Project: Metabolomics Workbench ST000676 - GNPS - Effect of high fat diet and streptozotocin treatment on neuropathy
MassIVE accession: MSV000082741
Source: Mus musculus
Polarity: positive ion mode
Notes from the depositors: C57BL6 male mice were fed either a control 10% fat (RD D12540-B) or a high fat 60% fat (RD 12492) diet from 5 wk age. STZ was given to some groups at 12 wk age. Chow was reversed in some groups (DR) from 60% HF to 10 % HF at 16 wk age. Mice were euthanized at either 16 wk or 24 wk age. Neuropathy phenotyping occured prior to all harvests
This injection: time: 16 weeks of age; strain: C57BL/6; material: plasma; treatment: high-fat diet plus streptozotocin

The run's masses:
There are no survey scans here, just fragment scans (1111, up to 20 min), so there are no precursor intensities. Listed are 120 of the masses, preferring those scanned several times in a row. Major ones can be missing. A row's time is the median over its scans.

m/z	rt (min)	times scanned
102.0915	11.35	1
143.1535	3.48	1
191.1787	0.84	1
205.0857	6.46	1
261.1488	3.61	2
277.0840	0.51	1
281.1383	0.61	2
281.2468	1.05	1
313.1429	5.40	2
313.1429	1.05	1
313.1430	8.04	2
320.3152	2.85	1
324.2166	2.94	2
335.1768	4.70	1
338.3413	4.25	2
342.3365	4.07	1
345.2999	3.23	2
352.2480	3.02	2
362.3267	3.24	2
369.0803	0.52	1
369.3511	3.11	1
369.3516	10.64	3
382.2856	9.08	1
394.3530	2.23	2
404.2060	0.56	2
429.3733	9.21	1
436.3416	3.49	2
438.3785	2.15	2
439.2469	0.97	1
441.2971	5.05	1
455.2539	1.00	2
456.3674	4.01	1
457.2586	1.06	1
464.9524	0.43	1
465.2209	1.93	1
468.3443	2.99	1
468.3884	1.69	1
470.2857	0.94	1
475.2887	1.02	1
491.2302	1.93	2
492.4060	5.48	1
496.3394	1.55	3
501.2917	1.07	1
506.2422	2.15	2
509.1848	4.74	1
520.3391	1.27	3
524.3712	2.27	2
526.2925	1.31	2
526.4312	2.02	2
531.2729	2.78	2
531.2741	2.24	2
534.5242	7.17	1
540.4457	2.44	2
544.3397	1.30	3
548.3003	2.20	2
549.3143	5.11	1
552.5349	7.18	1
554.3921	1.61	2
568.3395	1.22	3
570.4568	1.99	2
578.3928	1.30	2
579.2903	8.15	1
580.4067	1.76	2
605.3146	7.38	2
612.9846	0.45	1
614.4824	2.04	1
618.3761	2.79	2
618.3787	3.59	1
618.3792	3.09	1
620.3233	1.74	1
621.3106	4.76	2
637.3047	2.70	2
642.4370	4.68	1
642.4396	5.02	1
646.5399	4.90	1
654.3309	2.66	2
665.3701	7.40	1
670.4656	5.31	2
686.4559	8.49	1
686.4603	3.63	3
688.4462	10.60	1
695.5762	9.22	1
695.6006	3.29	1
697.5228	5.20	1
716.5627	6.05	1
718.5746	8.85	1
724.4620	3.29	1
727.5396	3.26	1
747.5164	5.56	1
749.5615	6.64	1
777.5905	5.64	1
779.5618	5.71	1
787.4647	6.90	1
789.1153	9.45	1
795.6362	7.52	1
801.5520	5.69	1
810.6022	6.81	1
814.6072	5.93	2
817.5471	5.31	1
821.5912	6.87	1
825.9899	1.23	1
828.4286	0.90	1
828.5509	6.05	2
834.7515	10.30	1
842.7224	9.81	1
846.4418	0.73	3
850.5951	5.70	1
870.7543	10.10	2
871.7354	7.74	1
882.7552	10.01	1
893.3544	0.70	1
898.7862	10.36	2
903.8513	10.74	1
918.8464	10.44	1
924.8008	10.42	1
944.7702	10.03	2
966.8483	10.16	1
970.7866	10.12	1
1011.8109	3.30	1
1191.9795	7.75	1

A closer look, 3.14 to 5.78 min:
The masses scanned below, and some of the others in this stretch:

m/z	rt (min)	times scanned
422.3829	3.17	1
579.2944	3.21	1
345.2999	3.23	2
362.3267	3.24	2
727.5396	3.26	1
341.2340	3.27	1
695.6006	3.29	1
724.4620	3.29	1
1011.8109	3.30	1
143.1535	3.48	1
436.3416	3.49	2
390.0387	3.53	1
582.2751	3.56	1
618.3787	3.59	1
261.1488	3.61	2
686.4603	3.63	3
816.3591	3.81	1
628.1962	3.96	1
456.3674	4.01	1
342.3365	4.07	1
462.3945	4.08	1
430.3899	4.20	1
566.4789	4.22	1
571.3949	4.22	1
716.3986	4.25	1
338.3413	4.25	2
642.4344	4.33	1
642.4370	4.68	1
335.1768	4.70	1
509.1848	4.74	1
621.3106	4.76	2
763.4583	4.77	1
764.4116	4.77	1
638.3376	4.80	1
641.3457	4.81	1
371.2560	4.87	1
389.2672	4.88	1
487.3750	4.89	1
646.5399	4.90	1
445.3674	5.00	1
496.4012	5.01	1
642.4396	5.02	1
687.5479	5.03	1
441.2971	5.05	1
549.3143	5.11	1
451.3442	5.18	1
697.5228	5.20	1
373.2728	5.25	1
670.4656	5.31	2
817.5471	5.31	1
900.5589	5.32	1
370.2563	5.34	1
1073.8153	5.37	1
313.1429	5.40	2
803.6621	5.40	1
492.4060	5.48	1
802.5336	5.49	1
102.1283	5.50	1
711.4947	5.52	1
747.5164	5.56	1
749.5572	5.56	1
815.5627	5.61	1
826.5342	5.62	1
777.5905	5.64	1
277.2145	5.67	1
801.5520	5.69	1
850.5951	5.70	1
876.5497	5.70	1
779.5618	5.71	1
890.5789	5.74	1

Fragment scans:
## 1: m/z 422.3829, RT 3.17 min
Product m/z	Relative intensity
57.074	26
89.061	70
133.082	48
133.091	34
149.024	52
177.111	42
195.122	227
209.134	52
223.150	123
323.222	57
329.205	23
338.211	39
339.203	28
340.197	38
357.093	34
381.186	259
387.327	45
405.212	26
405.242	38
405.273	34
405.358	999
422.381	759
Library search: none. Formula: undetermined. Neutral losses: NH3 to 405.358. By mass alone: 89.061 C4H9O2+.

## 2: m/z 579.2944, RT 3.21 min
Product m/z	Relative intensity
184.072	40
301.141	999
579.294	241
Ion formula probably C32H44NaO8+. This scan alone may not settle the call.
Peaks:
301.141 C16H22NaO4+
579.294 precursor

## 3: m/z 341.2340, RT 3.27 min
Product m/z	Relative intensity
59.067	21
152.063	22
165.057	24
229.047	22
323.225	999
Reads as calcium adduct ion (CaC18H37O3+).

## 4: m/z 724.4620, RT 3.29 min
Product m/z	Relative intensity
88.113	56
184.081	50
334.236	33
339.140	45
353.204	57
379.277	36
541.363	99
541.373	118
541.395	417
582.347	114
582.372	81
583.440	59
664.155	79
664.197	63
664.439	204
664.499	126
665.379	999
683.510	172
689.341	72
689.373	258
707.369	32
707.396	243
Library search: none. Formula: undetermined. Neutral losses: C2H4O2 to 664.439. By mass alone: 88.113 C5H14N+.

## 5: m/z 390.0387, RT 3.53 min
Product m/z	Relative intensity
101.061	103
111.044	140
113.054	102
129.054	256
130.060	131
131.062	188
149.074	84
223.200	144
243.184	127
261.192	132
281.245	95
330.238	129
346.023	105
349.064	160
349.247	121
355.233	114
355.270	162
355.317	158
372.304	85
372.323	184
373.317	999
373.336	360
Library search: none. Formula: undetermined.

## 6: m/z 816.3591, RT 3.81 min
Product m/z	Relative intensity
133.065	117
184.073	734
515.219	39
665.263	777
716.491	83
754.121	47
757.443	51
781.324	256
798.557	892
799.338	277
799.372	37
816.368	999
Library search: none. Formula: undetermined. Neutral losses: NH3 to 799.338, H2O + NH3 to 781.324.

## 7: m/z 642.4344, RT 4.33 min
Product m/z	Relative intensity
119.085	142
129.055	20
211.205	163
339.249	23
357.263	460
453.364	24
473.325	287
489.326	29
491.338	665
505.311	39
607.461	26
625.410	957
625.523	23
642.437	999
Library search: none. Formula: undetermined. Neutral losses: NH3 to 625.410. By mass alone: 119.085 C9H11+.

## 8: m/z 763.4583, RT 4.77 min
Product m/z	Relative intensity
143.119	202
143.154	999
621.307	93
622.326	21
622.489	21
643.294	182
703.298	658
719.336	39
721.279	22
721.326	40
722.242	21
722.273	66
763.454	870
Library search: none. Formula: undetermined. By mass alone: 143.154 C8H19N2+, 143.119 C7H15N2O+.

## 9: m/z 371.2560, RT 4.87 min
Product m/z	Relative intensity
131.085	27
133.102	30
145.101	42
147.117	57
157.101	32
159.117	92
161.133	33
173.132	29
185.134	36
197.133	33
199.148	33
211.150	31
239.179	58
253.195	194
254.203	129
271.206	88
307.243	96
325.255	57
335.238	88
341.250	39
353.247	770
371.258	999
Ion formula C24H35O3+; adduct and structure open. Likely class: Steroids and steroid derivatives.
Peaks:
145.101 C11H13+
147.117 C11H15+
157.101 C12H13+
159.117 C12H15+
161.133 C12H17+
185.134 C14H17+
197.133 C15H17+
199.148 C15H19+
211.150 C16H19+
239.179 C18H23+
253.195 C19H25+
254.203 C19H26+•
271.206 C19H27O+
307.243 C23H31+ loss of CH2O2 + H2O
335.238 C24H31O+ loss of 2 H2O
353.247 C24H33O2+ loss of H2O
371.258 precursor

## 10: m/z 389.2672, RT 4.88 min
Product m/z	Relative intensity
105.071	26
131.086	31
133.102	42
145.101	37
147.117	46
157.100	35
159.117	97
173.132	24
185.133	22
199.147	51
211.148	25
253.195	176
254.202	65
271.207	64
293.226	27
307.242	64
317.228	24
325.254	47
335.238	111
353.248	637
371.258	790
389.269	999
Ion formula C24H37O4+; adduct and structure open.
Peaks:
133.102 C10H13+
145.101 C11H13+
147.117 C11H15+
157.100 C12H13+
159.117 C12H15+
199.147 C15H19+
253.195 C19H25+
271.207 C19H27O+
307.242 C23H31+
325.254 C23H33O+ loss of CH2O2 + H2O
335.238 C24H31O+ loss of 3 H2O
353.248 C24H33O2+ loss of 2 H2O
371.258 C24H35O3+ loss of H2O
389.269 precursor

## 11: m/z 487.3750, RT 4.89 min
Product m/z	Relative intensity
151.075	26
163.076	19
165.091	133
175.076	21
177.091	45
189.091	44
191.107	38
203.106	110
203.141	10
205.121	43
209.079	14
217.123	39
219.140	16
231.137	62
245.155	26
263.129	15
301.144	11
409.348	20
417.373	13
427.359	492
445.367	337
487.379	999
Ion formula C31H51O4+; adduct and structure open. Likely class: Prenol lipids.
Peaks:
151.075 C9H11O2+
165.091 C10H13O2+
175.076 C11H11O2+
177.091 C11H13O2+
189.091 C12H13O2+
191.107 C12H15O2+
203.106 C13H15O2+
205.121 C13H17O2+
217.123 C14H17O2+
231.137 C15H19O2+
245.155 C16H21O2+
409.348 C29H45O+ loss of C2H6O3
427.359 C29H47O2+ loss of C2H4O2
445.367 C29H49O3+ loss of C2H2O
487.379 precursor

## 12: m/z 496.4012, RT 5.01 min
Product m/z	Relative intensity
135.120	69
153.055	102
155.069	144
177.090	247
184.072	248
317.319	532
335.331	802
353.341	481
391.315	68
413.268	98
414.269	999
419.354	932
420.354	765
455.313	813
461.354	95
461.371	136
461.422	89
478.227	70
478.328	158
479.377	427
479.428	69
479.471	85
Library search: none. Formula: undetermined. Neutral losses: NH3 to 479.377. By mass alone: 153.055 C8H9O3+.

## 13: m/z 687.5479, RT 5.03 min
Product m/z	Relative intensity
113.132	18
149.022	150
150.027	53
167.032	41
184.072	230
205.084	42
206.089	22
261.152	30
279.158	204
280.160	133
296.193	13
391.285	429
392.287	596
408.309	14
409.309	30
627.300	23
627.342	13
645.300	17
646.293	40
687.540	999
Ion formula probably C38H76N2O6P+.

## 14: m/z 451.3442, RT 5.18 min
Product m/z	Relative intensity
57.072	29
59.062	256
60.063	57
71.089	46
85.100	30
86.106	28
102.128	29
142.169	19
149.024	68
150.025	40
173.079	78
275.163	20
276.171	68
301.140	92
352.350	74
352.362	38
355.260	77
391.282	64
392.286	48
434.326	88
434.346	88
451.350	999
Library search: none. Formula: undetermined. By mass alone: 102.128 C6H16N+.

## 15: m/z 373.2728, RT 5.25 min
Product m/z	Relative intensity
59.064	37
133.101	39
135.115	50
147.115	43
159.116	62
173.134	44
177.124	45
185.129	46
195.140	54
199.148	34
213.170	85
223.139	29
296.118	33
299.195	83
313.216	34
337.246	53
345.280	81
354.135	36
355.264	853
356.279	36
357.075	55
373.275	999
Ion formula C24H37O3+; adduct and structure open. Likely class: Steroids and steroid derivatives.
Peaks:
133.101 C10H13+
159.116 C12H15+
173.134 C13H17+
313.216 C21H29O2+ loss of C3H8O
345.280 C23H37O2+ loss of CO
355.264 C24H35O2+ loss of H2O
373.275 precursor

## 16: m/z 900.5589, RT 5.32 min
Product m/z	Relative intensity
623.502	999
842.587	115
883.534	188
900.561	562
Likely formula C47H79O13P ([M+NH4]+, ion C47H83NO13P+).
Peaks:
883.534 C47H80O13P+ loss of NH3
900.561 precursor

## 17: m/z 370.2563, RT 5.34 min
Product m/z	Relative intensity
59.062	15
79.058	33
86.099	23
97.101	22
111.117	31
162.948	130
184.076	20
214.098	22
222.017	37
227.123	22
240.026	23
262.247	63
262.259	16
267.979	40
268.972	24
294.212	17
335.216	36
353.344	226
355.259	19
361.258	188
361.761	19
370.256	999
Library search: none. Formula: undetermined. By mass alone: 111.117 C8H15+, 97.101 C7H13+.

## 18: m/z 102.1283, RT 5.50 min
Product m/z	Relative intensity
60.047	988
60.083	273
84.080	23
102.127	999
Ion formula probably C6H16N+.

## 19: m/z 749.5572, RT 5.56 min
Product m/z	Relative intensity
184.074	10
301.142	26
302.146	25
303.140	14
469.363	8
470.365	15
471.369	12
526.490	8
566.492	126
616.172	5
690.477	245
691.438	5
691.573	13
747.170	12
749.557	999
Ion formula C41H79N2NaO6P+; adduct and structure open.

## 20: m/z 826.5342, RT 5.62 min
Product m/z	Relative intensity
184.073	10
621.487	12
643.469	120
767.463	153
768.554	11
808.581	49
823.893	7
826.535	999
Likely formula C46H78NO8P ([M+Na]+, ion C46H78NNaO8P+). Likely class: Glycerophospholipids.
Peaks:
767.463 C43H69NaO8P+ loss of C3H9N
826.535 precursor

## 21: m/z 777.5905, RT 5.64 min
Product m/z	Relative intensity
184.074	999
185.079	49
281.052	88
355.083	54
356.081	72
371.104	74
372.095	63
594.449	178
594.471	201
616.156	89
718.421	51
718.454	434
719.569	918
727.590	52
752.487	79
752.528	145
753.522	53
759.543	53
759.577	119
Probably SM 40:6;O2, C45H81N2O6P, as [M+H]+.

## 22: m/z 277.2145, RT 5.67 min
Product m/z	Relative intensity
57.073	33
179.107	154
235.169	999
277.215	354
Likely formula C18H28O2 ([M+H]+, ion C18H29O2+).
Peaks:
179.107 C11H15O2+ loss of C7H14
235.169 C15H23O2+ loss of C3H6
277.215 precursor

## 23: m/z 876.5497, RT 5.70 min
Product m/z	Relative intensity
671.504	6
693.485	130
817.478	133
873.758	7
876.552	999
Likely formula C50H80NO8P ([M+Na]+, ion C50H80NNaO8P+). Likely class: Glycerophospholipids.
Peaks:
817.478 C47H71NaO8P+ loss of C3H9N
876.552 precursor

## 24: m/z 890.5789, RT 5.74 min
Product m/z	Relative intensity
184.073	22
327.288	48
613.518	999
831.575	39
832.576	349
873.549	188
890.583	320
Ion formula C46H85NO13P+; adduct and structure open. Likely class: Glycerophospholipids.
Peaks:
327.288 C20H39O3+
613.518 C40H69O4+
873.549 C46H82O13P+ loss of NH3
890.583 precursor

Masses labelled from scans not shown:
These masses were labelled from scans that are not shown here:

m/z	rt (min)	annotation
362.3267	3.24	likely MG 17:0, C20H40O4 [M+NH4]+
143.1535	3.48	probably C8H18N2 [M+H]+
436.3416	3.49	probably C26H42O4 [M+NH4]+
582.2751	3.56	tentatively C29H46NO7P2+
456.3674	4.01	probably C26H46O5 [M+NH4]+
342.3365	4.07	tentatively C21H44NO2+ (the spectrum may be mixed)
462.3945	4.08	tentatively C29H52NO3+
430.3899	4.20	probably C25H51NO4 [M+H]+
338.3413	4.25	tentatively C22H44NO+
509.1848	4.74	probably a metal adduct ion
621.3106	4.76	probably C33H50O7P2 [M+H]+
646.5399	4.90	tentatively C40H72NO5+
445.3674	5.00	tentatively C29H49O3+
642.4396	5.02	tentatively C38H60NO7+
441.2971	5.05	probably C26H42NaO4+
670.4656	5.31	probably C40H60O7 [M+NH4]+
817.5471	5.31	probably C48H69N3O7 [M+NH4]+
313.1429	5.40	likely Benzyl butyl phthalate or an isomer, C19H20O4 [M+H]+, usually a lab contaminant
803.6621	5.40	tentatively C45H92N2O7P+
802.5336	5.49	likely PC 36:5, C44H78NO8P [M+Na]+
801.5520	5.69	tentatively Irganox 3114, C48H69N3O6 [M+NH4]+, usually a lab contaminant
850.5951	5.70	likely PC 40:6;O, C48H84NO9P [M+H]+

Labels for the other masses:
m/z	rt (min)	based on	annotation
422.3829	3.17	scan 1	unlabelled
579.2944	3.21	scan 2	tentatively C32H44NaO8+
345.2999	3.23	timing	probably [M+H]+ of the molecule that gives 362.3267 (likely MG 17:0)
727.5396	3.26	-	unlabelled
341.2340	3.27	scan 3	probably a calcium adduct ion
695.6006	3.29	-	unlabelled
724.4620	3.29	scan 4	unlabelled
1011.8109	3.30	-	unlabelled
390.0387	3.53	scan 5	unlabelled
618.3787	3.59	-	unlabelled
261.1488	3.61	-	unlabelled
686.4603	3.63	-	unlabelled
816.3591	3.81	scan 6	unlabelled
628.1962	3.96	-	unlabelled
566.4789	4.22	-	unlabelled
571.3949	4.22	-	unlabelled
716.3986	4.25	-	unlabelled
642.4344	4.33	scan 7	unlabelled
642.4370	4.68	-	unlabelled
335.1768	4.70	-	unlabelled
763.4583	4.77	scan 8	unlabelled
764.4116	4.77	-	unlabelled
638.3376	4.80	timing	probably [M+NH4]+ of the molecule that gives 621.3106 (C33H50O7P2)
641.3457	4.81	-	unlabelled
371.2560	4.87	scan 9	C24H35O3+
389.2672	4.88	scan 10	C24H37O4+
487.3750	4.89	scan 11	C31H51O4+
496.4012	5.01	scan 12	unlabelled
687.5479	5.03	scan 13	tentatively C38H76N2O6P+
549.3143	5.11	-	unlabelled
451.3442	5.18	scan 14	unlabelled
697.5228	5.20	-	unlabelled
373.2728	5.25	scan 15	C24H37O3+
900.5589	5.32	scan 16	probably C47H79O13P [M+NH4]+
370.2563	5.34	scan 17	unlabelled
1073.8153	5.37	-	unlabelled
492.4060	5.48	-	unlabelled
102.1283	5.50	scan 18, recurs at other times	tentatively C6H16N+ (perhaps background, or a peak's tail)
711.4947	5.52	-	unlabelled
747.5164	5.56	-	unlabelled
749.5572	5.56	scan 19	probably C41H79N2NaO6P+
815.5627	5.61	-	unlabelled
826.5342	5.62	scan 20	probably C46H78NO8P [M+Na]+
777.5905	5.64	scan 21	likely SM 40:6;O2, C45H81N2O6P [M+H]+
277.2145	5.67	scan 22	probably C18H28O2 [M+H]+
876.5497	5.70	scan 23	probably C50H80NO8P [M+Na]+
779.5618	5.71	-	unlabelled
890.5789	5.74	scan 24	C46H85NO13P+

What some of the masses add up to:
- At 3.24 min, 2 masses probably come from one molecule, likely MG 17:0 (C20H40O4): 362.3267 [M+NH4]+ and 345.2999 [M+H]+.
- At 4.76 min, 2 masses probably come from one molecule, C33H50O7P2: 621.3106 [M+H]+ and 638.3376 [M+NH4]+.